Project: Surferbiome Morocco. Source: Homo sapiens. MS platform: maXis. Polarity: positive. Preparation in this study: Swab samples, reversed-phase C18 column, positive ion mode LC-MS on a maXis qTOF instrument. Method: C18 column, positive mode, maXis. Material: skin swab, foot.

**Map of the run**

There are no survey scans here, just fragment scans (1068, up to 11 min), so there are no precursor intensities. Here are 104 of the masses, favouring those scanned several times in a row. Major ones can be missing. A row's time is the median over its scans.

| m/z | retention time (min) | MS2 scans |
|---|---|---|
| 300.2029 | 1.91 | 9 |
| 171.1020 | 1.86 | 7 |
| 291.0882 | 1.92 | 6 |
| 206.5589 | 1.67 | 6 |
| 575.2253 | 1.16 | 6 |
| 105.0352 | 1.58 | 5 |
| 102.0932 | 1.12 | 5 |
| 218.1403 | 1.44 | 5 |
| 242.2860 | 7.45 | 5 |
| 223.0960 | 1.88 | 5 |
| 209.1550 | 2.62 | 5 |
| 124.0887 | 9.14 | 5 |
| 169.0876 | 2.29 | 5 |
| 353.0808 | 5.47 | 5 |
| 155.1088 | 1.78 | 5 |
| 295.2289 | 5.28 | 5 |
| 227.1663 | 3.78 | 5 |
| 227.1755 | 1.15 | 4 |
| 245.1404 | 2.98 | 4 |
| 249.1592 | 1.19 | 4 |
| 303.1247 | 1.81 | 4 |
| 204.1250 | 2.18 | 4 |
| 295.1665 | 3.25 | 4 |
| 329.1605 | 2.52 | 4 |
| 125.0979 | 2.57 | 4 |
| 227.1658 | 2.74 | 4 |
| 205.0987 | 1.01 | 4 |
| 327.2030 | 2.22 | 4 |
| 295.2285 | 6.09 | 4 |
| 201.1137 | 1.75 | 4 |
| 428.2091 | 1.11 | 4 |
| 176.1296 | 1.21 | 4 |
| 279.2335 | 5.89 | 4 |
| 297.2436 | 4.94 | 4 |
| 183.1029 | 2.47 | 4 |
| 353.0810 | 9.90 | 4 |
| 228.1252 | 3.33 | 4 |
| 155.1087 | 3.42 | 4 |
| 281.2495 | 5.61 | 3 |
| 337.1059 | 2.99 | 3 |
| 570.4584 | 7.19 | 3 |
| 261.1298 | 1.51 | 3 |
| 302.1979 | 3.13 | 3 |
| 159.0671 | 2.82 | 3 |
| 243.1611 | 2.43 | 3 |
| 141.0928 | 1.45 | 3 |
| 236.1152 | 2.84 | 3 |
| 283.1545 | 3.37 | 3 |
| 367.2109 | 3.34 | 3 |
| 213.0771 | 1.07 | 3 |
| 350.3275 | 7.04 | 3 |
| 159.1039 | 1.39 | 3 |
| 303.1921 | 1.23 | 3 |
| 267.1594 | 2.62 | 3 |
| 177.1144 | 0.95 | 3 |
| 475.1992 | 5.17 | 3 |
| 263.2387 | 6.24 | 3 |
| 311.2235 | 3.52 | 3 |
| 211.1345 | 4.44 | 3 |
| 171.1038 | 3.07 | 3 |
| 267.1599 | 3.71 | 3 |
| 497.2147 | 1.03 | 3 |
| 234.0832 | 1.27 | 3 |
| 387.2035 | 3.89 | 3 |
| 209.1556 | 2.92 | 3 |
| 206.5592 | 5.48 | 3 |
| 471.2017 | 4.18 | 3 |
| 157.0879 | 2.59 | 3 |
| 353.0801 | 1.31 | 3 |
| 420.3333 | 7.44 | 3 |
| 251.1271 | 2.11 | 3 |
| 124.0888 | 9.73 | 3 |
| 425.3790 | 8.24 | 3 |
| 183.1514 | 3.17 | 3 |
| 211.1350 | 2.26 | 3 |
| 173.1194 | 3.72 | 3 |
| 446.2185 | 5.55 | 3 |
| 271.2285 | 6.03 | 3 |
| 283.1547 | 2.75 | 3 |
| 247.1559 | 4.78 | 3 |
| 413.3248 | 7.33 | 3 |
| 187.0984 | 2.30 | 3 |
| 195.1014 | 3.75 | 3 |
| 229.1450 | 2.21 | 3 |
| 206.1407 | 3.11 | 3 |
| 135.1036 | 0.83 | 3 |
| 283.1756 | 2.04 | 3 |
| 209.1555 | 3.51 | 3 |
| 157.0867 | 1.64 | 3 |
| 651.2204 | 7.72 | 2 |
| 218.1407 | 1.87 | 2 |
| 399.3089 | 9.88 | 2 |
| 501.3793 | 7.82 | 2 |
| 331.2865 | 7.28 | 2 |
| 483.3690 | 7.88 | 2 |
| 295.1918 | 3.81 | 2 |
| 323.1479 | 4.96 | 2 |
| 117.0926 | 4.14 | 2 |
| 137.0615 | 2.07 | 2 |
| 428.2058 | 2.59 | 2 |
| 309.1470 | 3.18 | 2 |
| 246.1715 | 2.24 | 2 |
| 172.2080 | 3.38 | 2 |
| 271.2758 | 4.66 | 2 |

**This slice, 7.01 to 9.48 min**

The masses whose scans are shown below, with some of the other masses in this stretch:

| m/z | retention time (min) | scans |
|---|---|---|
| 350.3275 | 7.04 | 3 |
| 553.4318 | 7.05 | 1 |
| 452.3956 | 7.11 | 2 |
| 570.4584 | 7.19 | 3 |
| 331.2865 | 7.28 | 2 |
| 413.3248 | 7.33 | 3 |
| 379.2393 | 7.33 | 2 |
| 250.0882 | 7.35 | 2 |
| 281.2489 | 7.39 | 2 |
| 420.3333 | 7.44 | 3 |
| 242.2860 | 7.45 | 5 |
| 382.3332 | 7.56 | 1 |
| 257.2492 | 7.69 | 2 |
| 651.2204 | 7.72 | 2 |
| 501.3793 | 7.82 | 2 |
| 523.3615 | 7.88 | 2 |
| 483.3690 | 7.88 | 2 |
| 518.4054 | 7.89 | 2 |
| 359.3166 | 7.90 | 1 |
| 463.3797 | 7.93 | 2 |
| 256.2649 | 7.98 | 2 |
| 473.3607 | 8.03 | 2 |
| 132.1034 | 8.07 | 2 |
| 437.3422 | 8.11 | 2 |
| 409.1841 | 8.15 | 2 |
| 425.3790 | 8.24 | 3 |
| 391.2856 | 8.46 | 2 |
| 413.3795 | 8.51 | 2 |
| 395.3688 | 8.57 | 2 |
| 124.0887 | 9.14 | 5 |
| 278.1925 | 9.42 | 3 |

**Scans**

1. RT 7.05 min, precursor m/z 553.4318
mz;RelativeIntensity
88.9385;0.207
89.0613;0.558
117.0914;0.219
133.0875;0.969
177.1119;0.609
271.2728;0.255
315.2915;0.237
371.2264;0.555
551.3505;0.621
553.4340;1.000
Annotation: Fragments with one fitting formula: 89.0613 C4H9O2+.

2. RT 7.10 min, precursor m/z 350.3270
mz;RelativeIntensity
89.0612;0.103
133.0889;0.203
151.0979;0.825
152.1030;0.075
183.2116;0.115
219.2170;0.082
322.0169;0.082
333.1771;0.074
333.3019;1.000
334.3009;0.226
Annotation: The ion is C19H44NO4+. Likely class: Organooxygen compounds.
Annotated peaks: 151.0979: C6H15O4+ (C13H29N lost); 183.2116: C13H27+; 333.3019: C19H41O4+ (NH3 lost); 334.3009: C18H40NO4+ (CH4 lost)

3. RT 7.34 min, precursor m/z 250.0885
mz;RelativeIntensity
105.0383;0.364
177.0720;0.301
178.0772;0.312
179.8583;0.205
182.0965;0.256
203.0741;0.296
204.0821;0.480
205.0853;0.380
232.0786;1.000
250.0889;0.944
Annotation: The ion is C16H12NO2+. Possibly formed in the source.
Annotated peaks: 177.0720: C14H9+ (C2H3NO2 lost); 204.0821: C15H10N+ (CH2O2 lost); 232.0786: C16H10NO+ (H2O lost); 250.0889: precursor

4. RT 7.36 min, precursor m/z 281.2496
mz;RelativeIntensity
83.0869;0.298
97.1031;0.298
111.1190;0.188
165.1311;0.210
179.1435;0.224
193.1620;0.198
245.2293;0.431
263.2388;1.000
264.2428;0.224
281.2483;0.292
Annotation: The ion is C18H33O2+. Likely class: Fatty Acyls.
Annotated peaks: 83.0869: C6H11+ (C12H22O2 lost); 97.1031: C7H13+ (C11H20O2 lost); 111.1190: C8H15+ (C10H18O2 lost); 179.1435: C12H19O+ (C6H14O lost); 193.1620: C13H21O+ (C5H12O lost); 245.2293: C18H29+ (2 H2O lost); 263.2388: C18H31O+ (H2O lost); 281.2483: precursor

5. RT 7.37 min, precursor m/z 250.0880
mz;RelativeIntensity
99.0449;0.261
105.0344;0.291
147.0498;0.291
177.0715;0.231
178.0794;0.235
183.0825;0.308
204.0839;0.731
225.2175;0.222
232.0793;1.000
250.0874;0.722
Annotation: The ion is C16H12NO2+. Possibly formed in the source.
Annotated peaks: 105.0344: C7H5O+ (C9H7NO lost); 177.0715: C14H9+ (C2H3NO2 lost); 183.0825: C13H11O+ (C3HNO lost); 204.0839: C15H10N+ (CH2O2 lost); 232.0793: C16H10NO+ (H2O lost); 250.0874: precursor

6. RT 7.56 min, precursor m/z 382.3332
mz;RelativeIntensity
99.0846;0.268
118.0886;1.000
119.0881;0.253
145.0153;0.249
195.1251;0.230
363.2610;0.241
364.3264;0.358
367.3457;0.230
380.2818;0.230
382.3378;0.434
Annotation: Tentative composition C23H44NO3+. Much of the strong signal is not assigned to this ion.

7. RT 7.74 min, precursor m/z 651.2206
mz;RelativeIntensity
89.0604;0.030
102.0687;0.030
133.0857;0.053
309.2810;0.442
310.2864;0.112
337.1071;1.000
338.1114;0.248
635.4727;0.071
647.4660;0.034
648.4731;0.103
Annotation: The ion is C36H36NaO10+.

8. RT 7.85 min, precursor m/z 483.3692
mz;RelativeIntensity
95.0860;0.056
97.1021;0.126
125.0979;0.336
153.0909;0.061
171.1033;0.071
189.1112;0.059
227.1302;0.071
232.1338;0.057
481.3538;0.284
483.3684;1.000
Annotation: The ion is C28H51O6+. Possibly formed in the source.
Annotated peaks: 95.0860: C7H11+; 97.1021: C7H13+; 125.0979: C8H13O+; 153.0909: C9H13O2+; 171.1033: C9H15O3+; 227.1302: C12H19O4+; 483.3684: precursor

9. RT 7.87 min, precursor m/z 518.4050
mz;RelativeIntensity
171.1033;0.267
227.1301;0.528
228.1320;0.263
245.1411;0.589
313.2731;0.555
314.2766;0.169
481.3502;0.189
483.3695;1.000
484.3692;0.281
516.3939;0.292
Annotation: The ion is C28H56NO7+. Likely class: Glycerolipids.
Annotated peaks: 171.1033: C9H15O3+; 227.1301: C12H19O4+; 245.1411: C12H21O5+; 313.2731: C19H37O3+; 483.3695: C28H51O6+ (H2O + NH3 lost); 484.3692: C27H50NO6+

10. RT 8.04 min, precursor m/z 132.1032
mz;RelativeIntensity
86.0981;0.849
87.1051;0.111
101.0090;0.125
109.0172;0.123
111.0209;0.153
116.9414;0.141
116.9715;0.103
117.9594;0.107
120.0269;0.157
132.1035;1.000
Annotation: Likely formula C6H13NO2 ([M+H]+, ion C6H14NO2+). Likely class: Carboxylic acids and derivatives.
Structure candidates for C6H13NO2 [M+H]+, most likely first: Leucine, CC(C)CC(N)C(=O)O: 0.40; Isoleucine, CCC(C)C(N)C(=O)O: 0.12; not listed: 0.48
Annotated peaks: 86.0981: C5H12N+ (CH2O2 lost); 132.1035: precursor

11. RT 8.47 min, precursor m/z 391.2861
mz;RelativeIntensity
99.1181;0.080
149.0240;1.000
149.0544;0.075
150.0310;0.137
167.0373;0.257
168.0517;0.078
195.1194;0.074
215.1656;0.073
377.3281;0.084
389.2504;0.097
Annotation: Likely formula C24H38O4 ([M+H]+, ion C24H39O4+). Likely class: Benzene and substituted derivatives.
Annotated peaks: 99.1181: C7H15+; 149.0240: C8H5O3+; 195.1194: C15H15+; 215.1656: C12H23O3+ (C12H16O lost)

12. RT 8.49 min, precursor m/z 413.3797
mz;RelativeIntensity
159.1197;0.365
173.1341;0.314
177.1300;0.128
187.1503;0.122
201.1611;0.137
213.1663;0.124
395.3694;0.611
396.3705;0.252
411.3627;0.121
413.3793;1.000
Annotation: The ion is C29H49O+. Likely class: Steroids and steroid derivatives.
Annotated peaks: 159.1197: C12H15+; 173.1341: C13H17+; 177.1300: C12H17O+; 187.1503: C14H19+; 213.1663: C16H21+; 395.3694: C29H47+ (H2O lost); 413.3793: precursor

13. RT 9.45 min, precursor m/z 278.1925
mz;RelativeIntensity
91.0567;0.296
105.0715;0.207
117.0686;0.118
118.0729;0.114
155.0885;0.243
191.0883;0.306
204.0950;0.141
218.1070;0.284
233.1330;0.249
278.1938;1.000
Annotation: The ion is C20H24N+. Likely class: Dibenzocycloheptenes.
Annotated peaks: 91.0567: C7H7+ (C13H17N lost); 105.0715: C8H9+ (C12H15N lost); 155.0885: C12H11+ (C8H13N lost); 191.0883: C15H11+ (C5H13N lost); 233.1330: C18H17+ (C2H7N lost); 278.1938: precursor

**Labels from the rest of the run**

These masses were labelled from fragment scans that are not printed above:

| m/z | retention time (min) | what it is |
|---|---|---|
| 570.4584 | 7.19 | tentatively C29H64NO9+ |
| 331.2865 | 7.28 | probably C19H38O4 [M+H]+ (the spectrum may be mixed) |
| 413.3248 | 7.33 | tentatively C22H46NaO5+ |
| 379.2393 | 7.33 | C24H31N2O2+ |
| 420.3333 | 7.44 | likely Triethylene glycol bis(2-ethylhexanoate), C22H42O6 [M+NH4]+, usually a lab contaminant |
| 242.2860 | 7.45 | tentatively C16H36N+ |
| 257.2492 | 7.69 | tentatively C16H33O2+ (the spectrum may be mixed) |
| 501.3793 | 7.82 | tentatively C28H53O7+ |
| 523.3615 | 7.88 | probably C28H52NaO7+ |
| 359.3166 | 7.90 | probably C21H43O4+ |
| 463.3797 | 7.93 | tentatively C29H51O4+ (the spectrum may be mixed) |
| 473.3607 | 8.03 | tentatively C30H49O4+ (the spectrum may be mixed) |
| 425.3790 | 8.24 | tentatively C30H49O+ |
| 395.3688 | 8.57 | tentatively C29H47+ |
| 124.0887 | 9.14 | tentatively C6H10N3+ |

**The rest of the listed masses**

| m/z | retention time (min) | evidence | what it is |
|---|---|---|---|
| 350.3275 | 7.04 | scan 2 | C19H44NO4+ |
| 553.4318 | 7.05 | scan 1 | unassigned |
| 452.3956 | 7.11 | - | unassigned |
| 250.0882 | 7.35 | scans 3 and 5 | C16H12NO2+ |
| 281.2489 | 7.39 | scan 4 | C18H33O2+ |
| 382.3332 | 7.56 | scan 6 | tentatively C23H44NO3+ (the spectrum may be mixed) |
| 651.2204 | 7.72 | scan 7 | C36H36NaO10+ |
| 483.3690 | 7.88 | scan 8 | probably C28H51O6+ |
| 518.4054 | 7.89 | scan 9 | C28H56NO7+ |
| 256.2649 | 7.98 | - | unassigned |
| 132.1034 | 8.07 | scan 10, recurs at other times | probably C6H13NO2 [M+H]+ (perhaps background, or a peak's tail) |
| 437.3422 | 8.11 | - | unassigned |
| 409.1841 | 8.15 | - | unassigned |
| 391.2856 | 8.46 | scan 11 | probably C24H38O4 [M+H]+ |
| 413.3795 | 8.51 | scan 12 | C29H49O+ |
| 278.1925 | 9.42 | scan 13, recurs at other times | C20H24N+ (perhaps background, or a peak's tail) |